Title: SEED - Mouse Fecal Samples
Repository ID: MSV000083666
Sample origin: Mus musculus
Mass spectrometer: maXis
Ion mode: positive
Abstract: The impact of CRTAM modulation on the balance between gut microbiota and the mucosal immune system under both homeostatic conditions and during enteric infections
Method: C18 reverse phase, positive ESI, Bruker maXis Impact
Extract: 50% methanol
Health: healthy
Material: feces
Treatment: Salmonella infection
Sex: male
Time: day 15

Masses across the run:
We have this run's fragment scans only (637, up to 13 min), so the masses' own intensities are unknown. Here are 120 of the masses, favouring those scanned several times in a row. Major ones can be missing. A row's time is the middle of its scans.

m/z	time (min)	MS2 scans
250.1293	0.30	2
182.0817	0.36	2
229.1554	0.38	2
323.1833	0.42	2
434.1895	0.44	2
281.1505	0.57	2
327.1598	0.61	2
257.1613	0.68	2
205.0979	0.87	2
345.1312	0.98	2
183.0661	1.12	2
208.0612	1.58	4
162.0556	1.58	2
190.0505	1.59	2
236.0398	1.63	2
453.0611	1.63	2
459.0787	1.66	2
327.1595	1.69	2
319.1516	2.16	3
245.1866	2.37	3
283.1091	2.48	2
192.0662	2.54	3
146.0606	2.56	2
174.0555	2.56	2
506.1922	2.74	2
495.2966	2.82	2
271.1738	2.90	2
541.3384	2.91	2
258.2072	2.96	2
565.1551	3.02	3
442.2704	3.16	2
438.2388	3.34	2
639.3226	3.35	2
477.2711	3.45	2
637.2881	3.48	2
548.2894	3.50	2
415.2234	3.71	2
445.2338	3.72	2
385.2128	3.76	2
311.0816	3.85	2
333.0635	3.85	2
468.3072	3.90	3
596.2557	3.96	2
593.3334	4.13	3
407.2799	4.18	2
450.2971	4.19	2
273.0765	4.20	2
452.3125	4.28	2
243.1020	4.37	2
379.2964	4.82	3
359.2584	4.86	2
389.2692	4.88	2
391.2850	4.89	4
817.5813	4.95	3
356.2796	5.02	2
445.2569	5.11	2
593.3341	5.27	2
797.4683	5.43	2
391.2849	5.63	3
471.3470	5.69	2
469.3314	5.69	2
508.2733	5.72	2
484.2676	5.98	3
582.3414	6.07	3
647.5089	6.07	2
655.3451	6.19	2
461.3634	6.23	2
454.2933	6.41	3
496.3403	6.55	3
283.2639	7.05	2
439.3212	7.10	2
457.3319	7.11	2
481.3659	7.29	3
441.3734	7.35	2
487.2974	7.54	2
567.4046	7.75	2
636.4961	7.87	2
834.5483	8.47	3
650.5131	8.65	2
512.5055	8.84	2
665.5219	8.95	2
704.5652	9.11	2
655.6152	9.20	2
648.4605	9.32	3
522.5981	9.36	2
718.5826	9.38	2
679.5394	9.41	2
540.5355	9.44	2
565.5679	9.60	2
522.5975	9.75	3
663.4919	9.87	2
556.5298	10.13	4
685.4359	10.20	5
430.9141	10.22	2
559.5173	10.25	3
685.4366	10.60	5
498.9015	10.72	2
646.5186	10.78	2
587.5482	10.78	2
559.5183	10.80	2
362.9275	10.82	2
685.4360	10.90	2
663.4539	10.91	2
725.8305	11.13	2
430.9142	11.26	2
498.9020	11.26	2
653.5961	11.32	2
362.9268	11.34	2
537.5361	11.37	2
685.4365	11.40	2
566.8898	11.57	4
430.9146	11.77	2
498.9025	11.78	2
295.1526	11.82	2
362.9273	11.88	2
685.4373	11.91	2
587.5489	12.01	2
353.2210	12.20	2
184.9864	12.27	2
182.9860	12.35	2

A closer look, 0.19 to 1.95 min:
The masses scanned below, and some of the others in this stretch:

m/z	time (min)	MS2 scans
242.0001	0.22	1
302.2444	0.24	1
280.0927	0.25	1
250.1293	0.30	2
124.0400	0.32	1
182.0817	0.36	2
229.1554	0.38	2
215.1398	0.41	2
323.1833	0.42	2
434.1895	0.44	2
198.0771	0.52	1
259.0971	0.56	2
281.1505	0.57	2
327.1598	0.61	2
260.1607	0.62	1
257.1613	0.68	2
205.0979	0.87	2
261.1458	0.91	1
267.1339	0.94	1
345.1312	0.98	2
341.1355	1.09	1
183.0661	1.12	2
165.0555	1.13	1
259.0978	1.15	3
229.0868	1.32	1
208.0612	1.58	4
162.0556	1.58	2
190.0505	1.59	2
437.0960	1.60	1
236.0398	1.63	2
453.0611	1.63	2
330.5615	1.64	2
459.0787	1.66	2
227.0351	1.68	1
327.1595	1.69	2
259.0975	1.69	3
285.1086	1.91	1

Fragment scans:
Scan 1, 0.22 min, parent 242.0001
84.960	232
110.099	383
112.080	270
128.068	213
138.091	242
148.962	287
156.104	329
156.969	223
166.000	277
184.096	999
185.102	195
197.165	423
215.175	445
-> Reads as inorganic or metal-containing ion. A better scan would help confirm this. Estimated probability 0.77.

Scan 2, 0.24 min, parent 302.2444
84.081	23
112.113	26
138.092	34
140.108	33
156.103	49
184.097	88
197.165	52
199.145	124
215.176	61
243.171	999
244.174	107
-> Best ion formula, uncertain: C15H32N3O3+. Estimated probability 0.64.
Peak assignments: m/z 156.103 C8H14NO2+ loss of C7H18N2O | m/z 197.165 C11H21N2O+ loss of C4H11NO2 | m/z 199.145 C10H19N2O2+ loss of C5H13NO | m/z 215.176 C11H23N2O2+ loss of C4H9NO | m/z 243.171 C12H23N2O3+ loss of C3H9N

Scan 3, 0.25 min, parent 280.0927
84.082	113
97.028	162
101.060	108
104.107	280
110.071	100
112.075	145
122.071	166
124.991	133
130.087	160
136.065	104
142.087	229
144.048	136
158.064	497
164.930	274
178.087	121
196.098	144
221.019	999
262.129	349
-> Tentatively Glycero-3-phosphocholine, C[N+](C)(C)CCOP(=O)([O-])OCC(O)CO (C8H20NO6P, [M+Na]+). A better scan would help confirm this. Estimated probability 0.53.
Peak assignments: m/z 84.082 C5H10N+ | m/z 97.028 C5H5O2+ | m/z 101.060 C5H9O2+ | m/z 104.107 C5H14NO+ loss of C3H6NaO5P | m/z 112.075 C4H11NNaO+ loss of C4H9O5P | m/z 130.087 C6H12NO2+ | m/z 142.087 C7H12NO2+ | m/z 221.019 C5H11NaO6P+ loss of C3H9N
Candidates for C8H20NO6P [M+Na]+, with the chance of each: Glycero-3-phosphocholine, C[N+](C)(C)CCOP(=O)([O-])OCC(O)CO 0.53 | beta-glycerylphosphocholine, C[N+](C)(C)CCOP(=O)([O-])OC(CO)CO 0.07 | none of these 0.40

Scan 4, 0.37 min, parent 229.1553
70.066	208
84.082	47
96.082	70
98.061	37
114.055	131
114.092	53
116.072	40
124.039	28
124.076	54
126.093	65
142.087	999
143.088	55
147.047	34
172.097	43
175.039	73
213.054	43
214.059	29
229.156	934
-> Tentatively Tmap, CC(C(=O)N1CCCC1C(=O)[O-])[N+](C)(C)C (C11H21N2O3, [M]+). Estimated probability 0.65.
Peak assignments: m/z 70.066 C4H8N+ loss of C7H13NO3 | m/z 84.082 C5H10N+ loss of C6H11NO3 | m/z 96.082 C6H10N+ loss of C5H11NO3 | m/z 114.055 C5H8NO2+ loss of C6H13NO | m/z 114.092 C6H12NO+ loss of C5H9NO2 | m/z 116.072 C5H10NO2+ loss of C6H11NO | m/z 124.076 C7H10NO+ loss of C4H11NO2 | m/z 126.093 C7H12NO+ loss of C4H9NO2 | m/z 142.087 C7H12NO2+ loss of C4H9NO | m/z 172.097 C8H14NO3+ loss of C3H7N | m/z 229.156 C11H21N2O3+ precursor
Candidates, with the chance of each: Tmap, CC(C(=O)N1CCCC1C(=O)[O-])[N+](C)(C)C as [M]+ 0.65 | C[N+](C)(C)CCC(=O)N1CCCC1C(=O)O as [M]+ (in silico) 0.03 | none of these 0.32

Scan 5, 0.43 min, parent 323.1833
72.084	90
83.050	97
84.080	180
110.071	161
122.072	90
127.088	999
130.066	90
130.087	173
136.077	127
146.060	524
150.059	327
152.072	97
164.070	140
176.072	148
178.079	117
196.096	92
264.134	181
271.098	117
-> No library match. No confident formula. Fragments with one fitting formula: 130.066 C9H8N+, 127.088 C6H11N2O+, 110.071 C5H8N3+, 84.080 C5H10N+, 83.050 C5H7O+. Possible markers: 110.071 (histidine immonium), 84.080 (lysine or pipecolate immonium).

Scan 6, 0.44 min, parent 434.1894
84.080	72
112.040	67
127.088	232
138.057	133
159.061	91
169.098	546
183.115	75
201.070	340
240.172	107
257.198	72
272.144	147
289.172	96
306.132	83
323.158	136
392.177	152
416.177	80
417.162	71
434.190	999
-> Best ion formula, uncertain: C17H32N5O4S2+. Estimated probability 0.53.
Peak assignments: m/z 112.040 C5H6NO2+ | m/z 127.088 C6H11N2O+ | m/z 169.098 C8H13N2O2+ | m/z 240.172 C12H22N3O2+ loss of C5H10N2O2S2 | m/z 257.198 C12H25N4O2+ loss of C5H7NO2S2 | m/z 272.144 C12H22N3O2S+ loss of C5H10N2O2S | m/z 289.172 C12H25N4O2S+ loss of C5H7NO2S | m/z 306.132 C12H24N3O2S2+ loss of C5H8N2O2 | m/z 323.158 C12H27N4O2S2+ loss of C5H5NO2 | m/z 417.162 C17H29N4O4S2+ loss of NH3 | m/z 434.190 C17H32N5O4S2+ precursor

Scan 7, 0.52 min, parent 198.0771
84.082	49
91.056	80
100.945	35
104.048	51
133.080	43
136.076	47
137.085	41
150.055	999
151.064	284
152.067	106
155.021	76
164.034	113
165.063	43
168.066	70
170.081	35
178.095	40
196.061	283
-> C9H12NO4+; most likely C9H11NO4 as [M+H]+. No structure assigned. Estimated probability 0.76.
Peak assignments: m/z 136.076 C8H10NO+ loss of CH2O3 | m/z 150.055 C8H8NO2+ loss of CH4O2 | m/z 151.064 C8H9NO2+• | m/z 168.066 C8H10NO3+ loss of CH2O

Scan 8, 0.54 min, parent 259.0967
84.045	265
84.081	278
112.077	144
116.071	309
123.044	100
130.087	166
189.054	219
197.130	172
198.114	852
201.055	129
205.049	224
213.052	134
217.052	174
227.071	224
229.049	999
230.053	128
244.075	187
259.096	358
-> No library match. No confident formula. Neutral losses: CH4O to 227.071. Fragments with one fitting formula: 130.087 C6H12NO2+, 116.071 C5H10NO2+, 112.077 C6H10NO+, 84.081 C5H10N+, 84.045 C4H6NO+. Possible markers: 84.081 (lysine or pipecolate immonium), 84.045 (glutamate or glutamine fragment).

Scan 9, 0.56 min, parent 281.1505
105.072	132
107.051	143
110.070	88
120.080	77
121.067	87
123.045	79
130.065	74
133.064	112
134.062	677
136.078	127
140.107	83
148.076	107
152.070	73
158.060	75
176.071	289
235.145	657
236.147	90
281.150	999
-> Ion formula C14H21N2O4+; adduct and structure open. A better scan would help confirm this.

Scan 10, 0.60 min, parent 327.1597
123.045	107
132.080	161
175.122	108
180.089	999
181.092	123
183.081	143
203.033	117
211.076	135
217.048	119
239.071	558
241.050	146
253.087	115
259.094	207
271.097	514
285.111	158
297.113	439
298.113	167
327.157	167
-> C20H23O4+; most likely C20H22O4 as [M+H]+. No structure assigned.

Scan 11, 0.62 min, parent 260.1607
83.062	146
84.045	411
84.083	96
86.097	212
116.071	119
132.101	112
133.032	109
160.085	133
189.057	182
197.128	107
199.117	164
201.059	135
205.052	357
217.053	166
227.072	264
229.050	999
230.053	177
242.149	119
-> C11H22N3O4+; most likely C11H21N3O4 as [M+H]+. No structure assigned. Some main peaks are unassigned, so the spectrum may be mixed.

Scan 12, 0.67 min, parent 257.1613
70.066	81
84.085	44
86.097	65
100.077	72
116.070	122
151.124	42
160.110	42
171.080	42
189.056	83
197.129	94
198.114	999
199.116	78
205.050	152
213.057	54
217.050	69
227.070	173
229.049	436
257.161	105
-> C11H21N4O3+; most likely C11H20N4O3 as [M+H]+. No structure assigned. Estimated probability 0.72.
Peak assignments: m/z 70.066 C4H8N+ loss of C7H13N3O3 | m/z 86.097 C5H12N+ loss of C6H9N3O3 | m/z 116.070 C5H10NO2+ loss of C6H11N3O | m/z 151.124 C9H15N2+ loss of C2H6N2O3 | m/z 197.129 C10H17N2O2+ loss of CH4N2O | m/z 198.114 C10H16NO3+ loss of CH5N3 | m/z 257.161 C11H21N4O3+ precursor
Candidates for C11H20N4O3 [M+H]+, with the chance of each: NC(N)=NCCCCC(=O)N1CCCC1C(=O)O (in silico) 0.17 | none of these 0.83

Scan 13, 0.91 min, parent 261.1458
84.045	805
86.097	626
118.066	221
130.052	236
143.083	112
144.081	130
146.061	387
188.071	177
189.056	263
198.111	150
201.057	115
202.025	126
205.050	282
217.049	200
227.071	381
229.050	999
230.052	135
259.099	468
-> Ion formula C11H21N2O5+; adduct and structure open. A better scan would help confirm this. Some main peaks are unassigned, so the spectrum may be mixed.

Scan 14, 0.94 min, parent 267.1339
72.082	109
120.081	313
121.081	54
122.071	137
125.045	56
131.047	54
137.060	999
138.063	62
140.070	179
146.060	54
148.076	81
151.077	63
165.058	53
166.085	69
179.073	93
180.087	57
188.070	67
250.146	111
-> Best ion formula, uncertain: C13H19N2O4+. Estimated probability 0.70. Likely class: Carboxylic acids and derivatives. A better scan would help confirm this.
Peak assignments: m/z 72.082 C4H10N+ loss of C9H9NO4 | m/z 120.081 C8H10N+ loss of C5H9NO4 | m/z 137.060 C8H9O2+ loss of C5H10N2O2 | m/z 140.070 C7H10NO2+ loss of C6H9NO2 | m/z 146.060 C9H8NO+ loss of C4H11NO3 | m/z 148.076 C9H10NO+ loss of C4H9NO3 | m/z 151.077 C9H11O2+ loss of C4H8N2O2 | m/z 188.070 C11H10NO2+

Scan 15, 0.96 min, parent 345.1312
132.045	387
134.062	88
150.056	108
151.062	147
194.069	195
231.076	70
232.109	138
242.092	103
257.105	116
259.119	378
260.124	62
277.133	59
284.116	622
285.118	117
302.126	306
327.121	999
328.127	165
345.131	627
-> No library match. Ranked ion formulas (unconfirmed): C15H25N2O3S2+ 0.19. Neutral losses: H2O to 327.121, HNCO to 302.126.

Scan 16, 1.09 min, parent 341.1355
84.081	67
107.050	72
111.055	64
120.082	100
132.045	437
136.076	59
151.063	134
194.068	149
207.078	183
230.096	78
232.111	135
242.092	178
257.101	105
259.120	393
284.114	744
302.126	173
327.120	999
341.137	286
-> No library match. Ranked ion formulas (unconfirmed): C15H21N2O7+ 0.56; C16H17N6O3+ 0.09. Top candidate: [M+H]+ of C15H20N2O7. Under C15H21N2O7+: peaks explained: 327.120 C14H19N2O7+, 302.126 C13H20NO7+, 284.114 C13H18NO6+, 259.120 C12H19O6+, 207.078 C10H11N2O3+, 136.076 C8H10NO+, 132.045 C8H6NO+, 120.082 C8H10N+, 111.055 C5H7N2O+, 107.050 C7H7O+, 84.081 C5H10N+.

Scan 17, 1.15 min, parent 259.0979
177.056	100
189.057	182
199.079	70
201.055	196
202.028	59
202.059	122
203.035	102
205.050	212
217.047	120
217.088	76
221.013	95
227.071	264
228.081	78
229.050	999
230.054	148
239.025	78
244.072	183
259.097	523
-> C15H15O4+; most likely C15H14O4 as [M+H]+. No structure assigned. Estimated probability 0.88.
Peak assignments: m/z 177.056 C10H9O3+ loss of C5H6O | m/z 189.057 C11H9O3+ loss of C4H6O | m/z 201.055 C12H9O3+ loss of C3H6O | m/z 203.035 C11H7O4+ loss of C4H8 | m/z 205.050 C11H9O4+ loss of C4H6 | m/z 217.088 C13H13O3+ loss of C2H2O | m/z 227.071 C14H11O3+ loss of CH4O | m/z 229.050 C13H9O4+ loss of C2H6 | m/z 259.097 C15H15O4+ precursor
Candidates for C15H14O4 [M+H]+, with the chance of each: Xanthoxyletin, COc1c2c(cc3oc(=O)ccc13)OC(C)(C)C=C2 0.24 | 5-Methoxyseselin, COc1cc2c(c3oc(=O)ccc13)C=CC(C)(C)O2 0.07 | none of these 0.69

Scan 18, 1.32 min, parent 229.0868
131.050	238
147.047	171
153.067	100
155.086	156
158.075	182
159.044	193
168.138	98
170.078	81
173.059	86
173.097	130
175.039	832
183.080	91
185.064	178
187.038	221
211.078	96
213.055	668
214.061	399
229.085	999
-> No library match. No confident formula. Neutral losses: C2H2O3 to 155.086. Fragments with one fitting formula: 155.086 C12H11+.

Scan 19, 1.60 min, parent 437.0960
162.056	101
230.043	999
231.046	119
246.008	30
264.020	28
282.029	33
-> Best ion formula, uncertain: C20H18N2NaO8+. Estimated probability 0.87.
Peak assignments: m/z 162.056 C9H8NO2+ | m/z 230.043 C10H9NNaO4+

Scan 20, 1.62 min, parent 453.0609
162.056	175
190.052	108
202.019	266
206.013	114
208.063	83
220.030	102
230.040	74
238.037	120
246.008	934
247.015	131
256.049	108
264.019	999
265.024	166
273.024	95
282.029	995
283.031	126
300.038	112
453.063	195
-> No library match. Ranked ion formulas (unconfirmed): C18H17N2O10S+ 0.35.

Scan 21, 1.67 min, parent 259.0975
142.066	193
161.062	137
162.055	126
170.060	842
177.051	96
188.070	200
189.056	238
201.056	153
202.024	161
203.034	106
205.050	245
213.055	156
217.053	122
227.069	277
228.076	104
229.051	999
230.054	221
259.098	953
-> Reads as metal adduct ion. Estimated probability 0.70.

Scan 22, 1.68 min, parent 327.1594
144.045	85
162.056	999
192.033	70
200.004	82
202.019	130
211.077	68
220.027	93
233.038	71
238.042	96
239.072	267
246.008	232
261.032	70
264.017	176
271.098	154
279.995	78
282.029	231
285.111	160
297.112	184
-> Best ion formula, uncertain: C20H23O4+. A better scan would help confirm this. Some main peaks are unassigned, so the spectrum may be mixed.

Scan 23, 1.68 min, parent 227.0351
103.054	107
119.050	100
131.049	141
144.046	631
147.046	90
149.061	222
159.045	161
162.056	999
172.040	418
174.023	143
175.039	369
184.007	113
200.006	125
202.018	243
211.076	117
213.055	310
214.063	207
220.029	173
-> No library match. No confident formula.

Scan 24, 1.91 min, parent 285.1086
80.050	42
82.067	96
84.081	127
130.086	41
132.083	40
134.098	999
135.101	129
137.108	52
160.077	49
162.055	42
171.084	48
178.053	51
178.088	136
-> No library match. Ranked ion formulas (unconfirmed): C12H17N2O6+ 0.71. Top candidate: [M+H]+ of C12H16N2O6. Under C12H17N2O6+: assigned ions: 178.088 C10H12NO2+, 162.055 C9H8NO2+, 160.077 C10H10NO+, 137.108 C8H13N2+, 134.098 C9H12N+, 130.086 C6H12NO2+, 84.081 C5H10N+, 80.050 C5H6N+.

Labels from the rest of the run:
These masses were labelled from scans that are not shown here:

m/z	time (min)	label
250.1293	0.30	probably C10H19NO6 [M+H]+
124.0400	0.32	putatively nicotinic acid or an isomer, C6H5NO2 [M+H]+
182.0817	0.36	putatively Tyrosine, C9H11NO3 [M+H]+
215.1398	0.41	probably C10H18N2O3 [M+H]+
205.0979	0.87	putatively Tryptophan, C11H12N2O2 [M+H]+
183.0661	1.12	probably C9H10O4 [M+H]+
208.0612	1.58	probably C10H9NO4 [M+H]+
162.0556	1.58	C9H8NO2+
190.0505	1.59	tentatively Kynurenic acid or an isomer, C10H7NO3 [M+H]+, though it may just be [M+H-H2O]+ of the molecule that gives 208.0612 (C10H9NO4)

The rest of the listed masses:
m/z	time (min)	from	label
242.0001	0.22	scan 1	probably an inorganic or metal-containing ion
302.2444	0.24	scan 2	tentatively C15H32N3O3+
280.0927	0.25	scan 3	tentatively Glycero-3-phosphocholine, C8H20NO6P [M+Na]+
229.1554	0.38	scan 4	tentatively Tmap, C11H21N2O3 [M]+
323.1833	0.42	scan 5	unknown
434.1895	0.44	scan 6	tentatively C17H32N5O4S2+
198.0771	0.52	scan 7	probably C9H11NO4 [M+H]+
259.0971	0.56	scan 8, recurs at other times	unknown (perhaps background, or a peak's tail)
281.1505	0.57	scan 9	probably C14H21N2O4+
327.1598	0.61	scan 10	probably C20H22O4 [M+H]+
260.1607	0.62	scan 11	probably C11H21N3O4 [M+H]+ (the spectrum may be mixed)
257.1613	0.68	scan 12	probably C11H20N4O3 [M+H]+
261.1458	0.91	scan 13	probably C11H21N2O5+ (the spectrum may be mixed)
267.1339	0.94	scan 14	tentatively C13H19N2O4+
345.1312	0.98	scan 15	unknown
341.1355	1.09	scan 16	unknown
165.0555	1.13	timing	probably [M+H-H2O]+ of the molecule that gives 183.0661 (C9H10O4)
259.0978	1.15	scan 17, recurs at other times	probably C15H14O4 [M+H]+ (perhaps background, or a peak's tail)
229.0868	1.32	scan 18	unknown
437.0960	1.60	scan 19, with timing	probably [2M+Na]+ of the molecule that gives 208.0612 (C10H9NO4)
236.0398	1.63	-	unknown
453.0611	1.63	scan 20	unknown
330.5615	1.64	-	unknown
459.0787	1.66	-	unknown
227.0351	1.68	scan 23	unknown
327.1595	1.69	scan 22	tentatively C20H23O4+ (the spectrum may be mixed)
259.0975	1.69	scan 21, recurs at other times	probably a metal adduct ion (perhaps background, or a peak's tail)
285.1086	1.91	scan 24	unknown

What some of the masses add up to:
- At 1.12 min, 2 masses probably come from one molecule, C9H10O4: 183.0661 [M+H]+ and 165.0555 [M+H-H2O]+.
- At 1.58 min, 2 masses probably come from one molecule, C10H9NO4: 208.0612 [M+H]+ and 437.0960 [2M+Na]+.